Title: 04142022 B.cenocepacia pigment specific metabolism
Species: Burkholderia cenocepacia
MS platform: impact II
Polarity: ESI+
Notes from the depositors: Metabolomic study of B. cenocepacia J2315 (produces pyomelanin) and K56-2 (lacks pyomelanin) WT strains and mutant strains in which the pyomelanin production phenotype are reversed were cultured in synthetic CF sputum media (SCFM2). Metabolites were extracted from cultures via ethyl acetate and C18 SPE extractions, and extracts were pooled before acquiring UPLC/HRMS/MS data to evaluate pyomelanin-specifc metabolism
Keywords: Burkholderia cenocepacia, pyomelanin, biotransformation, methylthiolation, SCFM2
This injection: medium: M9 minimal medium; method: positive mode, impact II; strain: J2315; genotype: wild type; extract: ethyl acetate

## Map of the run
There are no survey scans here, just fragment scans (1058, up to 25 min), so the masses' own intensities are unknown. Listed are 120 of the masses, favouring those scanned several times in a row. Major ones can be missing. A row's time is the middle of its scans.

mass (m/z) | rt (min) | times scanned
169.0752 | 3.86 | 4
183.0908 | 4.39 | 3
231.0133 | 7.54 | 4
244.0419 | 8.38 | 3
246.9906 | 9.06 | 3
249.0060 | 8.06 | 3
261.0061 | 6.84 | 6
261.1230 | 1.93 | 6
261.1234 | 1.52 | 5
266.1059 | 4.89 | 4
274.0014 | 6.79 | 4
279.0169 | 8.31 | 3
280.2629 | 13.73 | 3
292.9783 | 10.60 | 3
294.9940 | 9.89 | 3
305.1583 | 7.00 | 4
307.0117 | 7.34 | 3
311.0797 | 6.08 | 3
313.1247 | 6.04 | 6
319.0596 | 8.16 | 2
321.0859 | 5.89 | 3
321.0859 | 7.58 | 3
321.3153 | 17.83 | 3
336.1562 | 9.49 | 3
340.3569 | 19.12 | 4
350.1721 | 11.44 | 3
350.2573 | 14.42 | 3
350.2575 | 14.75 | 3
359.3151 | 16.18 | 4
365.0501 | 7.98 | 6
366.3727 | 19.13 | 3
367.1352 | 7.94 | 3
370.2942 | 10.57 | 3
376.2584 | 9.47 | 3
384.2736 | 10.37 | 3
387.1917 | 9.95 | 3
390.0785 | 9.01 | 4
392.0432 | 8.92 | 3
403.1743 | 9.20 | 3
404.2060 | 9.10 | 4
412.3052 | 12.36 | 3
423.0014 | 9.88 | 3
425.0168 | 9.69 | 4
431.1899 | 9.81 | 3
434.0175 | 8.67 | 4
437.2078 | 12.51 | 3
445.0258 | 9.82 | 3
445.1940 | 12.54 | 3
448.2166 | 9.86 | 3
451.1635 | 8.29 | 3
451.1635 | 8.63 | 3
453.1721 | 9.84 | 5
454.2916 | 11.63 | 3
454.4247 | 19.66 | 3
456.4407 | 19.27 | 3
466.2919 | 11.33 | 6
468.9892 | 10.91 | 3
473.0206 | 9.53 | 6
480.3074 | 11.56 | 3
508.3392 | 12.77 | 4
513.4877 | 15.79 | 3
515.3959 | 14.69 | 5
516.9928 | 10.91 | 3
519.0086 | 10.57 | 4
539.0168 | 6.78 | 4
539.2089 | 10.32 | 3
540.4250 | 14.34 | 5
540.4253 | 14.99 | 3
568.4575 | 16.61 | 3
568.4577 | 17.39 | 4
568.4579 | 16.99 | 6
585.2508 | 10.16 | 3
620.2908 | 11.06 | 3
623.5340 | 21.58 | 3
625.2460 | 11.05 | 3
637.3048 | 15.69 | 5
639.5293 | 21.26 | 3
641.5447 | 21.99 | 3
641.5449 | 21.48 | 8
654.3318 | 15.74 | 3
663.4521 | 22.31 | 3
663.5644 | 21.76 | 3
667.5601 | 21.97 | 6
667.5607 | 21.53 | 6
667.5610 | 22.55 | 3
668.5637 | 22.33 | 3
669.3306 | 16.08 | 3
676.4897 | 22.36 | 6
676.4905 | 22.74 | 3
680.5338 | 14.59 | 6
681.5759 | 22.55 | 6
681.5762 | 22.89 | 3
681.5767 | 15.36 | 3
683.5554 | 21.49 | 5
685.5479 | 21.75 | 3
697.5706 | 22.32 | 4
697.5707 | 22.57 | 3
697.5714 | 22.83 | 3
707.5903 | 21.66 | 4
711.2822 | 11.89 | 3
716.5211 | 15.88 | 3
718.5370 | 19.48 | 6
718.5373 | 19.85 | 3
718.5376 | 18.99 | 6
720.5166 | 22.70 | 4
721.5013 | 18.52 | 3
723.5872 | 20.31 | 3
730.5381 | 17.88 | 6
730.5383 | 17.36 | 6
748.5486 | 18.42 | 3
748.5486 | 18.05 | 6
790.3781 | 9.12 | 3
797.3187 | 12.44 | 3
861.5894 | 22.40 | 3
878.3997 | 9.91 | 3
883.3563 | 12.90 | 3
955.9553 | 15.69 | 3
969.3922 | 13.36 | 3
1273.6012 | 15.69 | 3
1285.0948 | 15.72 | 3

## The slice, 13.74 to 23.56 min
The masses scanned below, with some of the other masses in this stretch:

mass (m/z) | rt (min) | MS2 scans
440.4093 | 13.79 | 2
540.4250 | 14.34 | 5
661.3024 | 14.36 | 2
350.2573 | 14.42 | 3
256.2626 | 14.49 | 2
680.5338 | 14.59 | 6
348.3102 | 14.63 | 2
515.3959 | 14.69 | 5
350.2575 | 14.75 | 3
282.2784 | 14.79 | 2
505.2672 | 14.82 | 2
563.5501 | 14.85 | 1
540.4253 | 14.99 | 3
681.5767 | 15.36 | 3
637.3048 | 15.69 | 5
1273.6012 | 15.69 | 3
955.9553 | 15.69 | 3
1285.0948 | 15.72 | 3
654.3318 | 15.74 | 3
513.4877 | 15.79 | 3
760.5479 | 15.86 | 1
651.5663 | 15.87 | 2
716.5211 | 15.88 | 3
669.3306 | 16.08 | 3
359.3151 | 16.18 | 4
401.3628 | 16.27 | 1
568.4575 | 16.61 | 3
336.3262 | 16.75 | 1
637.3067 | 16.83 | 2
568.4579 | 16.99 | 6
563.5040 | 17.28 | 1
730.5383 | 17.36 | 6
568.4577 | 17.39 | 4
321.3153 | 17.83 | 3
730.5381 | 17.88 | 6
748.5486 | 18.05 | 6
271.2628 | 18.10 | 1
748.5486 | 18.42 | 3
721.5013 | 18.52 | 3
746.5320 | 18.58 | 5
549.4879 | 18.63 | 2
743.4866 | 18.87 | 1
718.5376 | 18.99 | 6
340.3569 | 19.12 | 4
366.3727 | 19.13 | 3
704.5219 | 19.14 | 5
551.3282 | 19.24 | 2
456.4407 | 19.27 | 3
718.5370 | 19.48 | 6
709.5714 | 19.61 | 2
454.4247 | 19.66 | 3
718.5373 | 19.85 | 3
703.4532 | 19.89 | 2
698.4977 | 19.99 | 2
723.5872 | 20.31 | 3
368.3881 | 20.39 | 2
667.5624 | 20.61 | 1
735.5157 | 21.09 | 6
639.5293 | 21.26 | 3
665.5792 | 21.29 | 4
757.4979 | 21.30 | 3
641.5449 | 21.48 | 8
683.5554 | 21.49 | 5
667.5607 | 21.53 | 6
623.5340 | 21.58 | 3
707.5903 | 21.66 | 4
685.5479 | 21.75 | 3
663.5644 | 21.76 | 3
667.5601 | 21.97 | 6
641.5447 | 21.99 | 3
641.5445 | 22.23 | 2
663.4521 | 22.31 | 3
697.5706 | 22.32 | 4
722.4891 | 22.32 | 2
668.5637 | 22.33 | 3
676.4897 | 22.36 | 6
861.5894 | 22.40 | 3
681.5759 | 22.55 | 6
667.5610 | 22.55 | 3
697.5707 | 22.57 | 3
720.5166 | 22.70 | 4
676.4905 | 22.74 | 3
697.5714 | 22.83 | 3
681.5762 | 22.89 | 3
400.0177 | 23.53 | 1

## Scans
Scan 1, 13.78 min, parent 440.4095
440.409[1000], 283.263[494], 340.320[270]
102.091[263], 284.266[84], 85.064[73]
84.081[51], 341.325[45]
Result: Likely formula C27H53NO3 ([M+H]+, ion C27H54NO3+).
Peak formulas, by exact mass:
  440.409 precursor
  340.320 C21H42NO2+
  283.263 C18H35O2+
  102.091 C5H12NO+
  85.064 C5H9O+
  84.081 C5H10N+
Structure candidates for C27H53NO3 [M+H]+, most likely first:
  CCCCCCCCCCCCCCCC(=O)OCCN1C(C)(C)CC(O)CC1(C)C (in silico), p=21%
  not listed, p=79%

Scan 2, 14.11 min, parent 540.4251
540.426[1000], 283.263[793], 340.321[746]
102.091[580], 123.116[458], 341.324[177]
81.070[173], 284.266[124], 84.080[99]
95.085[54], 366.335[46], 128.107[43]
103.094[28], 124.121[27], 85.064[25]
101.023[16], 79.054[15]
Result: Likely formula C31H57NO6 ([M+H]+, ion C31H58NO6+). Likely class: Fatty Acyls.
Peak formulas, by exact mass:
  540.426 precursor
  366.335 C23H44NO2+
  340.321 C21H42NO2+
  283.263 C18H35O2+
  128.107 C7H14NO+
  123.116 C9H15+
  102.091 C5H12NO+
  95.085 C7H11+
  84.080 C5H10N+
  81.070 C6H9+
Structure candidates for C31H57NO6 [M+H]+, most likely first:
  CCCCCCCCCCCCCCCC(=O)OCCN1C(C)(C)CC(OC(=O)CCC(=O)O)CC1(C)C (in silico), p=23%
  not listed, p=77%

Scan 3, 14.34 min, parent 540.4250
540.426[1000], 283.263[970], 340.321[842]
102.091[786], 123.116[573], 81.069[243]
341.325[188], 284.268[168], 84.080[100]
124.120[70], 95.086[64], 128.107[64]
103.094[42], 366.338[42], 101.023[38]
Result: Likely formula C31H57NO6 ([M+H]+, ion C31H58NO6+).
Peak formulas, by exact mass:
  540.426 precursor
  340.321 C21H42NO2+
  283.263 C18H35O2+
  128.107 C7H14NO+
  123.116 C9H15+
  102.091 C5H12NO+
  95.086 C7H11+
  84.080 C5H10N+
  81.069 C6H9+
Structure candidates for C31H57NO6 [M+H]+, most likely first:
  CCCCCCCCCCCCCCCC(=O)OCCN1C(C)(C)CC(OC(=O)CCC(=O)O)CC1(C)C (in silico), p=23%
  not listed, p=77%

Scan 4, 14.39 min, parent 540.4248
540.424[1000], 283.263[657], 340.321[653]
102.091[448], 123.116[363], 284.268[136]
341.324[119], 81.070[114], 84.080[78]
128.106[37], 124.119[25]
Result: Likely formula C31H57NO6 ([M+H]+, ion C31H58NO6+).
Peak formulas, by exact mass:
  540.424 precursor
  340.321 C21H42NO2+
  283.263 C18H35O2+
  128.106 C7H14NO+
  123.116 C9H15+
  102.091 C5H12NO+
  84.080 C5H10N+
  81.070 C6H9+
Structure candidates for C31H57NO6 [M+H]+, most likely first:
  CCCCCCCCCCCCCCCC(=O)OCCN1C(C)(C)CC(OC(=O)CCC(=O)O)CC1(C)C (in silico), p=23%
  not listed, p=77%

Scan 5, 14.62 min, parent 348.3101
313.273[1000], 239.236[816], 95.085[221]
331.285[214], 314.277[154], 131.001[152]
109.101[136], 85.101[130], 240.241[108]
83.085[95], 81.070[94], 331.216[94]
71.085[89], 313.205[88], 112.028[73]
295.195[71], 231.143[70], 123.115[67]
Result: Lipid MG 16:0 (C19H38O4, [M+NH4]+), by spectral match.
Peak formulas, by exact mass:
  313.273 C19H37O3+ (loss of H2O + NH3)
  239.236 C16H31O+
  123.115 C9H15+
  109.101 C8H13+
  95.085 C7H11+
  85.101 C6H13+
  83.085 C6H11+
  81.070 C6H9+
  71.085 C5H11+

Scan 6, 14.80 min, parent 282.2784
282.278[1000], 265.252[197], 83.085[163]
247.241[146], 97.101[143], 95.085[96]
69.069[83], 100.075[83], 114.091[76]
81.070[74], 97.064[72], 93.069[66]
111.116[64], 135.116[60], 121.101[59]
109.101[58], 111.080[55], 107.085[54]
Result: [M+H]+ of FA 18:1 amide, C18H35NO; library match, given at the level the spectrum supports.
Peak formulas, by exact mass:
  282.278 precursor
  265.252 C18H33O+ (loss of NH3)
  247.241 C18H31+ (loss of H2O + NH3)
  135.116 C10H15+
  121.101 C9H13+
  114.091 C6H12NO+
  111.116 C8H15+
  111.080 C7H11O+
  109.101 C8H13+
  107.085 C8H11+
  100.075 C5H10NO+
  97.101 C7H13+
  97.064 C6H9O+
  95.085 C7H11+
  93.069 C7H9+
  83.085 C6H11+
  81.070 C6H9+

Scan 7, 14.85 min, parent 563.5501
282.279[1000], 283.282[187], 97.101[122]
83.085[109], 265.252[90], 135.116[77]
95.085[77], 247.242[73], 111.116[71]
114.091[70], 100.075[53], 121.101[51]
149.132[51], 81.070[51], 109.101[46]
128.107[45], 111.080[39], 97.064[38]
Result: Comes out with scan 6, and together they fit one molecule, C18H35NO, as [M+H]+ there and [2M+H]+ here. That would make the ion C36H71N2O2+.
Peak formulas, by exact mass:
  282.279 C18H36NO+
  265.252 C18H33O+
  247.242 C18H31+
  149.132 C11H17+
  135.116 C10H15+
  128.107 C7H14NO+
  121.101 C9H13+
  114.091 C6H12NO+
  111.116 C8H15+
  109.101 C8H13+
  100.075 C5H10NO+
  97.101 C7H13+
  95.085 C7H11+
  83.085 C6H11+
  81.070 C6H9+

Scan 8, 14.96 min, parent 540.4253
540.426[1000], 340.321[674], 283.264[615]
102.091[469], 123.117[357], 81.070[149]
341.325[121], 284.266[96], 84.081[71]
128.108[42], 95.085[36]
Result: Likely formula C31H57NO6 ([M+H]+, ion C31H58NO6+). Likely class: Fatty Acyls.
Peak formulas, by exact mass:
  540.426 precursor
  340.321 C21H42NO2+
  283.264 C18H35O2+
  123.117 C9H15+
  102.091 C5H12NO+
  95.085 C7H11+
  84.081 C5H10N+
  81.070 C6H9+
Structure candidates for C31H57NO6 [M+H]+, most likely first:
  CCCCCCCCCCCCCCCC(=O)OCCN1C(C)(C)CC(OC(=O)CCC(=O)O)CC1(C)C (in silico), p=23%
  not listed, p=77%

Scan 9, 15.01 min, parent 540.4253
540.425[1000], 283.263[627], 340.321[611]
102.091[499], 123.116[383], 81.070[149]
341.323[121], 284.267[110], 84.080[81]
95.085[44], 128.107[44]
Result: Likely formula C31H57NO6 ([M+H]+, ion C31H58NO6+).
Peak formulas, by exact mass:
  540.425 precursor
  340.321 C21H42NO2+
  283.263 C18H35O2+
  128.107 C7H14NO+
  123.116 C9H15+
  102.091 C5H12NO+
  95.085 C7H11+
  84.080 C5H10N+
  81.070 C6H9+
Structure candidates for C31H57NO6 [M+H]+, most likely first:
  CCCCCCCCCCCCCCCC(=O)OCCN1C(C)(C)CC(OC(=O)CCC(=O)O)CC1(C)C (in silico), p=23%
  not listed, p=77%

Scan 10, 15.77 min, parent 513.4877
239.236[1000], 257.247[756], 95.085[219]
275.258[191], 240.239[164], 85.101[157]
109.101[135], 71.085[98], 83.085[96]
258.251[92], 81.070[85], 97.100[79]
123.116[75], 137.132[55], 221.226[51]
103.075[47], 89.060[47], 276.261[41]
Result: The ion is C32H65O4+. Likely class: Fatty Acyls.
Peak formulas, by exact mass:
  275.258 C16H35O3+
  257.247 C16H33O2+
  239.236 C16H31O+
  221.226 C16H29+
  137.132 C10H17+
  123.116 C9H15+
  109.101 C8H13+
  103.075 C5H11O2+
  97.100 C7H13+
  95.085 C7H11+
  85.101 C6H13+
  83.085 C6H11+
  81.070 C6H9+
  71.085 C5H11+

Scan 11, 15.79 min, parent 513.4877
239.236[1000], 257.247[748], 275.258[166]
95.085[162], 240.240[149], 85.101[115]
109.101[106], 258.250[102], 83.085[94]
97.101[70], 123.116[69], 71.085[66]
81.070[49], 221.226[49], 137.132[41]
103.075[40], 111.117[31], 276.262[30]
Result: The ion is C32H65O4+.
Peak formulas, by exact mass:
  275.258 C16H35O3+
  257.247 C16H33O2+
  239.236 C16H31O+
  221.226 C16H29+
  137.132 C10H17+
  123.116 C9H15+
  109.101 C8H13+
  103.075 C5H11O2+
  97.101 C7H13+
  95.085 C7H11+
  85.101 C6H13+
  83.085 C6H11+
  81.070 C6H9+
  71.085 C5H11+

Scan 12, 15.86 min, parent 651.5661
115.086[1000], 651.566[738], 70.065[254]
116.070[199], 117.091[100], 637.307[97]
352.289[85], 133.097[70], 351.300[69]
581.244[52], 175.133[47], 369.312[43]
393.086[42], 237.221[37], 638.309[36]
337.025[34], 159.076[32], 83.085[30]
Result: Tentatively CCCCCCCCC=CCCCCCCCCCCCC(=O)OC(CCCCC)CCCCCC(=O)NC(CCCN)C(=O)O or a related isomer (C39H74N2O5, [M+H]+).
Peak formulas, by exact mass:
  651.566 precursor
  351.300 C21H39N2O2+
  175.133 C9H19O3+
  133.097 C5H13N2O2+
  116.070 C5H10NO2+
  115.086 C5H11N2O+
  70.065 C4H8N+

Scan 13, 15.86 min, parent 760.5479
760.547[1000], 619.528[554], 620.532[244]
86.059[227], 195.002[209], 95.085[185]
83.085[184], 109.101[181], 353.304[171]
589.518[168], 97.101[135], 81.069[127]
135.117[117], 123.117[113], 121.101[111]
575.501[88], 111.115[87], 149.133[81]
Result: Likely formula C41H78NO9P ([M+H]+, ion C41H79NO9P+).
Peak formulas, by exact mass:
  760.547 precursor
  619.528 C39H71O5+
  589.518 C38H69O4+
  575.501 C37H67O4+
  353.304 C22H41O3+
  135.117 C10H15+
  123.117 C9H15+
  121.101 C9H13+
  109.101 C8H13+
  97.101 C7H13+
  95.085 C7H11+
  86.059 C4H8NO+
  83.085 C6H11+
  81.069 C6H9+

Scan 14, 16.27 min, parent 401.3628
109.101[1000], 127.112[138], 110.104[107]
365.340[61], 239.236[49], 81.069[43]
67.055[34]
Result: Likely formula C24H48O4 ([M+H]+, ion C24H49O4+). Likely class: Fatty Acyls.
Peak formulas, by exact mass:
  365.340 C24H45O2+ (loss of 2 H2O)
  239.236 C16H31O+
  127.112 C8H15O+
  109.101 C8H13+
  81.069 C6H9+

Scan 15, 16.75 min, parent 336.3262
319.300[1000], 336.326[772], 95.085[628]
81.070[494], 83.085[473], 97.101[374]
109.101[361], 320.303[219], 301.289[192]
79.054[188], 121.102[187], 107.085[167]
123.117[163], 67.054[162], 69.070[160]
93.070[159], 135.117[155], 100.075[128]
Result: Likely formula C22H41NO ([M+H]+, ion C22H42NO+).
Peak formulas, by exact mass:
  336.326 precursor
  319.300 C22H39O+ (loss of NH3)
  301.289 C22H37+ (loss of H2O + NH3)
  123.117 C9H15+
  121.102 C9H13+
  109.101 C8H13+
  107.085 C8H11+
  100.075 C5H10NO+
  97.101 C7H13+
  95.085 C7H11+
  93.070 C7H9+
  83.085 C6H11+
  81.070 C6H9+
  79.054 C6H7+
  69.070 C5H9+
  67.054 C5H7+

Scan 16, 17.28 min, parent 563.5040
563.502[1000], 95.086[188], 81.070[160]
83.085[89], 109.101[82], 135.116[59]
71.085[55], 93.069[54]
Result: The ion is C36H67O4+.
Peak formulas, by exact mass:
  563.502 precursor
  135.116 C10H15+
  109.101 C8H13+
  95.086 C7H11+
  93.069 C7H9+
  83.085 C6H11+
  81.070 C6H9+
  71.085 C5H11+

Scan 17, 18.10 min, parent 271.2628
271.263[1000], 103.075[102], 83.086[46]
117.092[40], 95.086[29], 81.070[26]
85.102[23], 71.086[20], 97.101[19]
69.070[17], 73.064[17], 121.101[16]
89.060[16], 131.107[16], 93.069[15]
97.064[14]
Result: Likely formula C17H34O2 ([M+H]+, ion C17H35O2+). Likely class: Fatty Acyls.
Peak formulas, by exact mass:
  271.263 precursor
  131.107 C7H15O2+
  121.101 C9H13+
  103.075 C5H11O2+
  97.101 C7H13+
  97.064 C6H9O+
  95.086 C7H11+
  93.069 C7H9+
  85.102 C6H13+
  83.086 C6H11+
  81.070 C6H9+
  73.064 C4H9O+
  71.086 C5H11+
  69.070 C5H9+

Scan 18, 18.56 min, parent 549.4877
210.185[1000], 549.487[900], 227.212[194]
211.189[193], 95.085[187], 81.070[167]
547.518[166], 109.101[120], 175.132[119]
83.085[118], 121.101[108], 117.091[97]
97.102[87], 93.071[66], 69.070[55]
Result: Ion formula probably C35H65O4+.

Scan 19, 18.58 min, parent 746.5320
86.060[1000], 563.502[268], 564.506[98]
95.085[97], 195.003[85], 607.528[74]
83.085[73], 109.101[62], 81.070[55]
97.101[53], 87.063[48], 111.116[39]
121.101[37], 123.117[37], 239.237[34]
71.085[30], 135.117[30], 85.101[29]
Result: Small ions: 109.101 C8H13+, 97.101 C7H13+, 95.085 C7H11+, 86.060 C4H8NO+, 83.085 C6H11+, 81.070 C6H9+. Candidate ion formulas, none certain: C47H72NO6+, score 0.13. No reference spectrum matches.

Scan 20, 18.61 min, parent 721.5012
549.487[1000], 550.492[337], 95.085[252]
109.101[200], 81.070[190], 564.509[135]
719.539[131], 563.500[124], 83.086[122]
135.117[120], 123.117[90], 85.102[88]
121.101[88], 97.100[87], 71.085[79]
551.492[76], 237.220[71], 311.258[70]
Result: Likely formula C38H73O10P ([M+H]+, ion C38H74O10P+). Likely class: Glycerophospholipids.
Peak formulas, by exact mass:
  563.500 C36H67O4+
  549.487 C35H65O4+
  311.258 C19H35O3+
  237.220 C16H29O+
  135.117 C10H15+
  123.117 C9H15+
  121.101 C9H13+
  109.101 C8H13+
  97.100 C7H13+
  95.085 C7H11+
  85.102 C6H13+
  83.086 C6H11+
  81.070 C6H9+
  71.085 C5H11+

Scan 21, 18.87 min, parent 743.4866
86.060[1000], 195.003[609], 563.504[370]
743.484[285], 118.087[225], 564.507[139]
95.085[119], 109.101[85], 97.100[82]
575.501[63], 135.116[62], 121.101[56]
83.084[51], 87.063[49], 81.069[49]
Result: Small ions: 135.116 C10H15+, 121.101 C9H13+, 118.087 C5H12NO2+, 109.101 C8H13+, 97.100 C7H13+, 95.085 C7H11+, 86.060 C4H8NO+, 83.084 C6H11+. No formula scored well. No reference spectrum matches.

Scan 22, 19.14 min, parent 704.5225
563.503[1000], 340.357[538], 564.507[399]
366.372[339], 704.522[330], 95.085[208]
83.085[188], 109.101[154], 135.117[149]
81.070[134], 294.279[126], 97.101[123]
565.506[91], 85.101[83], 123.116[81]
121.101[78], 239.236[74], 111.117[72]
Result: Fragments are those of a phosphatidylethanolamine. Mass fits PE 33:1, C38H74NO8P, as [M+H]+. Only the total of carbons and double bonds is known.
Peak formulas, by exact mass:
  704.522 precursor
  563.503 C36H67O4+
  366.372 C24H48NO+
  340.357 C22H46NO+
  294.279 C19H36NO+
  239.236 C16H31O+
  135.117 C10H15+
  123.116 C9H15+
  121.101 C9H13+
  111.117 C8H15+
  109.101 C8H13+
  97.101 C7H13+
  95.085 C7H11+
  85.101 C6H13+
  83.085 C6H11+
  81.070 C6H9+

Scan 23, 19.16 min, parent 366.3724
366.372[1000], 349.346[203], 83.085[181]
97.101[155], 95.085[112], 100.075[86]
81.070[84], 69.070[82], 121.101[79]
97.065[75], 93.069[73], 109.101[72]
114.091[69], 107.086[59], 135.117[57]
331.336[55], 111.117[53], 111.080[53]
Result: The ion is C24H48NO+.
Peak formulas, by exact mass:
  366.372 precursor
  349.346 C24H45O+ (loss of NH3)
  331.336 C24H43+ (loss of H2O + NH3)
  135.117 C10H15+
  121.101 C9H13+
  114.091 C6H12NO+
  111.117 C8H15+
  111.080 C7H11O+
  109.101 C8H13+
  107.086 C8H11+
  100.075 C5H10NO+
  97.101 C7H13+
  97.065 C6H9O+
  95.085 C7H11+
  93.069 C7H9+
  83.085 C6H11+
  81.070 C6H9+
  69.070 C5H9+

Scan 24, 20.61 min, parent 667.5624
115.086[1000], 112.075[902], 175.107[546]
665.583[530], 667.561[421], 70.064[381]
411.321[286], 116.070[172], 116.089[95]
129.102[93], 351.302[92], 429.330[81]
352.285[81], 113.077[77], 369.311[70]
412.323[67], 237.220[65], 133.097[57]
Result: Likely formula C39H74N2O6 ([M+H]+, ion C39H75N2O6+). Likely class: Carboxylic acids and derivatives.
Peak formulas, by exact mass:
  667.561 precursor
  429.330 C23H45N2O5+
  411.321 C23H43N2O4+
  369.311 C21H41N2O3+
  351.302 C26H39+
  237.220 C16H29O+
  175.107 C7H15N2O3+
  133.097 C5H13N2O2+
  129.102 C6H13N2O+
  116.070 C5H10NO2+
  115.086 C5H11N2O+
  112.075 C6H10NO+
  70.064 C4H8N+

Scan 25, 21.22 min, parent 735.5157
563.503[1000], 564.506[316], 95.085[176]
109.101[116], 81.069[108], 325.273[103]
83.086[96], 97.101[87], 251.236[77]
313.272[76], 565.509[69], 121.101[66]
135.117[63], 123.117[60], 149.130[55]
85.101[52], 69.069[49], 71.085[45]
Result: Likely formula C39H75O10P ([M+H]+, ion C39H76O10P+). Likely class: Glycerophospholipids.
Peak formulas, by exact mass:
  563.503 C36H67O4+
  325.273 C20H37O3+
  313.272 C19H37O3+
  251.236 C17H31O+
  135.117 C10H15+
  123.117 C9H15+
  121.101 C9H13+
  109.101 C8H13+
  97.101 C7H13+
  95.085 C7H11+
  85.101 C6H13+
  83.086 C6H11+
  81.069 C6H9+
  71.085 C5H11+
  69.069 C5H9+

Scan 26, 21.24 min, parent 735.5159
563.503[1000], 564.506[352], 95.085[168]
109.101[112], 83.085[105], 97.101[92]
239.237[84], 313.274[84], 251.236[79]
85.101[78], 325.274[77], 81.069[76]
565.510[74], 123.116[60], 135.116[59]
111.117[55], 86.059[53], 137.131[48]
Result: Likely formula C39H75O10P ([M+H]+, ion C39H76O10P+).
Peak formulas, by exact mass:
  563.503 C36H67O4+
  325.274 C20H37O3+
  313.274 C19H37O3+
  251.236 C17H31O+
  239.237 C16H31O+
  137.131 C10H17+
  135.116 C10H15+
  123.116 C9H15+
  111.117 C8H15+
  109.101 C8H13+
  97.101 C7H13+
  95.085 C7H11+
  85.101 C6H13+
  83.085 C6H11+
  81.069 C6H9+

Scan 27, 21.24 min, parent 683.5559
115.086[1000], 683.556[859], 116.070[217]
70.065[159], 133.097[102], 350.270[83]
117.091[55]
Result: The ion is C39H75N2O7+.
Peak formulas, by exact mass:
  683.556 precursor
  133.097 C5H13N2O2+
  116.070 C5H10NO2+
  115.086 C5H11N2O+
  70.065 C4H8N+

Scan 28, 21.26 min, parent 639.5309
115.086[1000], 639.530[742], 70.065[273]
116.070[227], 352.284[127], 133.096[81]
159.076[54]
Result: Likely formula C37H70N2O6 ([M+H]+, ion C37H71N2O6+).
Peak formulas, by exact mass:
  639.530 precursor
  352.284 C21H38NO3+
  159.076 C6H11N2O3+
  133.096 C5H13N2O2+
  116.070 C5H10NO2+
  115.086 C5H11N2O+
  70.065 C4H8N+

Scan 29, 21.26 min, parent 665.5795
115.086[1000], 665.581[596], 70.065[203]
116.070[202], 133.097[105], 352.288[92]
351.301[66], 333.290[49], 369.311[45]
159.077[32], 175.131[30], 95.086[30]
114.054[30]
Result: Likely formula C40H76N2O5 ([M+H]+, ion C40H77N2O5+).
Peak formulas, by exact mass:
  665.581 precursor
  369.311 C21H41N2O3+
  351.301 C21H39N2O2+
  333.290 C21H37N2O+
  133.097 C5H13N2O2+
  116.070 C5H10NO2+
  115.086 C5H11N2O+
  70.065 C4H8N+
Structure candidates for C40H76N2O5 [M+H]+, most likely first:
  CCCCCCCCCCCCCC(CC(=O)NC(CCCN)C(=O)O)OC(=O)CCCCCCCCCC1CC1CCCCCC, p=47%
  CCCCCCCCCC=CCCCCCCCC(=O)OC(CCCCCCCC)CCCCCCC(=O)NC(CCCN)C(=O)O, p=12%
  CCCCCCC=CCCCCCCCC(=O)OC(CCCCCCCCCC)CCCCCCCC(=O)NC(CCCN)C(=O)O, p=3%
  not listed, p=38%

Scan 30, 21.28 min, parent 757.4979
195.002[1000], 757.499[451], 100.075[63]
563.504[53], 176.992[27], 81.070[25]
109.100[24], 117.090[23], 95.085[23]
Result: Likely formula C39H75O10P ([M+Na]+, ion C39H75NaO10P+).
Peak formulas, by exact mass:
  757.499 precursor
  563.504 C36H67O4+
  195.002 C3H9NaO6P+

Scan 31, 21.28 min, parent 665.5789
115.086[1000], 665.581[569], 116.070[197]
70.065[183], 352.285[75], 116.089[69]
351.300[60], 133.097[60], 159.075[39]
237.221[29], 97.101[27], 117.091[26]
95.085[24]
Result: The ion is C40H77N2O5+. Likely class: Carboxylic acids and derivatives.
Peak formulas, by exact mass:
  665.581 precursor
  352.285 C21H38NO3+
  351.300 C21H39N2O2+
  133.097 C5H13N2O2+
  116.070 C5H10NO2+
  115.086 C5H11N2O+
  70.065 C4H8N+

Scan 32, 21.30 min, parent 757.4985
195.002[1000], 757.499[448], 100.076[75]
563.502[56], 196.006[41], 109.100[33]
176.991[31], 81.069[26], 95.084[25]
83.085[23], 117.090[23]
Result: Likely formula C39H75O10P ([M+Na]+, ion C39H75NaO10P+).
Peak formulas, by exact mass:
  757.499 precursor
  195.002 C3H9NaO6P+

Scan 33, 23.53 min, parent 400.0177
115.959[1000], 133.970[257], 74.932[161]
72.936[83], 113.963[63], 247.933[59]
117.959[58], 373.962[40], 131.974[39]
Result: Likely inorganic or metal-containing ion.

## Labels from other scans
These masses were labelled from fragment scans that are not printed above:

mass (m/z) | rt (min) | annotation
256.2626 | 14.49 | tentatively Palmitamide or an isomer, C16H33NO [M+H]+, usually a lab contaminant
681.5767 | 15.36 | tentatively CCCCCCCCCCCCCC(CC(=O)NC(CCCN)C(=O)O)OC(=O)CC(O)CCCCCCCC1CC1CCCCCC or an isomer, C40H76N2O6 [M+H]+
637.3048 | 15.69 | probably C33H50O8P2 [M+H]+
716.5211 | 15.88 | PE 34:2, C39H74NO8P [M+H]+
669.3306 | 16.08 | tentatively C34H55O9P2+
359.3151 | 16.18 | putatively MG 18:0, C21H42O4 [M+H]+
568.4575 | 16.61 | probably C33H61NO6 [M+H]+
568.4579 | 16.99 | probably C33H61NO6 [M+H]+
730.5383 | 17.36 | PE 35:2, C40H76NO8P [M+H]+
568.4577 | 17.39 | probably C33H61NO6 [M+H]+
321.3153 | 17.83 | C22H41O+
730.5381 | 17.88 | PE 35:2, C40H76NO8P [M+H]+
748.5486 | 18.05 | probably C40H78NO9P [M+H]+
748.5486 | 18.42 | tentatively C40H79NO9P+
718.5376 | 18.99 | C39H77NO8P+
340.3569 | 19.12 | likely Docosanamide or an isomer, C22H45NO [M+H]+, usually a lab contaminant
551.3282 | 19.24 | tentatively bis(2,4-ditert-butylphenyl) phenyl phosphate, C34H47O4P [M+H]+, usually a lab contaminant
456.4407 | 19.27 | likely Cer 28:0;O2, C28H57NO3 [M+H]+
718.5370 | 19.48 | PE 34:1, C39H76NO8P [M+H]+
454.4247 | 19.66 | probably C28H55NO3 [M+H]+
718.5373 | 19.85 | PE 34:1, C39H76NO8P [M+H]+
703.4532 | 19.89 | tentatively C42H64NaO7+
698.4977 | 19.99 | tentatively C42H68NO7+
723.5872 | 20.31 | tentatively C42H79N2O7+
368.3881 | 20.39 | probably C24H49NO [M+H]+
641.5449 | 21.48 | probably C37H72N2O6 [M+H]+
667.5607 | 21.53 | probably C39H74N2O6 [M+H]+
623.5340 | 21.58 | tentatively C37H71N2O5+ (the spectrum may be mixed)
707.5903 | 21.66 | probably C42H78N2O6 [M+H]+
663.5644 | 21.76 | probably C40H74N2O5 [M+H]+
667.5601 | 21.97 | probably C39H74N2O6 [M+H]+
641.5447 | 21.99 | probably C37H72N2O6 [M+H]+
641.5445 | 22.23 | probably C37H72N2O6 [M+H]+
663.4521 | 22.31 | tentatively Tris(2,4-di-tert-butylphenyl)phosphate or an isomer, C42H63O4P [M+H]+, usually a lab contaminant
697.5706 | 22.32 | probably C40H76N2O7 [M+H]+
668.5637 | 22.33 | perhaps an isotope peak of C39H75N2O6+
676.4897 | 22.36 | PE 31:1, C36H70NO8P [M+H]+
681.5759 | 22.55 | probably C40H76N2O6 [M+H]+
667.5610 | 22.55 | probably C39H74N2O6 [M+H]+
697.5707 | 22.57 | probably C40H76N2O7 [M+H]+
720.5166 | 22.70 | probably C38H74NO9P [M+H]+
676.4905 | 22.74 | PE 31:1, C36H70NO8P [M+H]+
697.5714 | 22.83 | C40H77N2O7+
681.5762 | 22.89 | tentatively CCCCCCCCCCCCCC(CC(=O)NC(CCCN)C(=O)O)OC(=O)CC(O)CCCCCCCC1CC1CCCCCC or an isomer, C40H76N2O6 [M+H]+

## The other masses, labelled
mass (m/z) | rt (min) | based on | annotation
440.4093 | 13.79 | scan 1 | probably C27H53NO3 [M+H]+
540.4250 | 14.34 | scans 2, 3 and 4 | probably C31H57NO6 [M+H]+
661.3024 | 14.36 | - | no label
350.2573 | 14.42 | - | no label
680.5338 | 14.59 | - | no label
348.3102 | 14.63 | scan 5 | putatively MG 16:0, C19H38O4 [M+NH4]+
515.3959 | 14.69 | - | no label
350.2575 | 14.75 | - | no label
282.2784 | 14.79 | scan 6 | putatively FA 18:1 amide, C18H35NO [M+H]+, usually a lab contaminant
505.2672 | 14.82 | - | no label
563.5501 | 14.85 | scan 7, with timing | probably [2M+H]+ of the molecule that gives 282.2784 (putatively FA 18:1 amide), usually a lab contaminant
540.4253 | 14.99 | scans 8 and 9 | probably C31H57NO6 [M+H]+
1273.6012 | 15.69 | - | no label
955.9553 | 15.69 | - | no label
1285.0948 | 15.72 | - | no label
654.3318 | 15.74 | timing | probably [M+NH4]+ of the molecule that gives 637.3048 (C33H50O8P2)
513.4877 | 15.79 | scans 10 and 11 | C32H65O4+
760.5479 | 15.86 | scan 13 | probably C41H78NO9P [M+H]+
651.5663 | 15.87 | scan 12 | tentatively CCCCCCCCC=CCCCCCCCCCCCC(=O)OC(CCCCC)CCCCCC(=O)NC(CCCN)C(=O)O or an isomer, C39H74N2O5 [M+H]+
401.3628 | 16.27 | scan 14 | probably C24H48O4 [M+H]+
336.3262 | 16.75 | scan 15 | probably C22H41NO [M+H]+
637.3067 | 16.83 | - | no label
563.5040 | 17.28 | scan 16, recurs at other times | C36H67O4+ (perhaps background, or a peak's tail)
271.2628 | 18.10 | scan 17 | probably C17H34O2 [M+H]+
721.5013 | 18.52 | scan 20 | probably C38H73O10P [M+H]+
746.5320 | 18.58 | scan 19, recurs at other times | no label (perhaps background, or a peak's tail)
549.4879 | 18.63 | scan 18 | tentatively C35H65O4+
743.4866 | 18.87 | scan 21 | no label
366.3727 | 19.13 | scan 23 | C24H48NO+
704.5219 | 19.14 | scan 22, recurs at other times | PE 33:1, C38H74NO8P [M+H]+ (perhaps background, or a peak's tail)
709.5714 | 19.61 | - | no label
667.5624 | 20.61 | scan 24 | probably C39H74N2O6 [M+H]+
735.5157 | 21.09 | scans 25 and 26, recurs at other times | probably C39H75O10P [M+H]+ (perhaps background, or a peak's tail)
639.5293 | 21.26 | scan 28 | probably C37H70N2O6 [M+H]+
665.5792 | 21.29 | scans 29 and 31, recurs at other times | probably C40H76N2O5 [M+H]+ (perhaps background, or a peak's tail)
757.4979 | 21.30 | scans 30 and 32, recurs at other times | probably C39H75O10P [M+Na]+ (perhaps background, or a peak's tail)
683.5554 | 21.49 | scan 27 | C39H75N2O7+
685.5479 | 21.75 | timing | probably [M+Na]+ of the molecule that gives 663.5644 (C40H74N2O5)
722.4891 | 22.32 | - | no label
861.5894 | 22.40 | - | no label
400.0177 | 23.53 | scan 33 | probably an inorganic or metal-containing ion

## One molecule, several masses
- At 14.79 min, 2 masses probably come from one molecule, putatively FA 18:1 amide (C18H35NO), usually a lab contaminant: 282.2784 [M+H]+ and 563.5501 [2M+H]+.
- At 15.69 min, 2 masses probably come from one molecule, C33H50O8P2: 637.3048 [M+H]+ and 654.3318 [M+NH4]+.
- At 21.76 min, 2 masses probably come from one molecule, C40H74N2O5: 663.5644 [M+H]+ and 685.5479 [M+Na]+.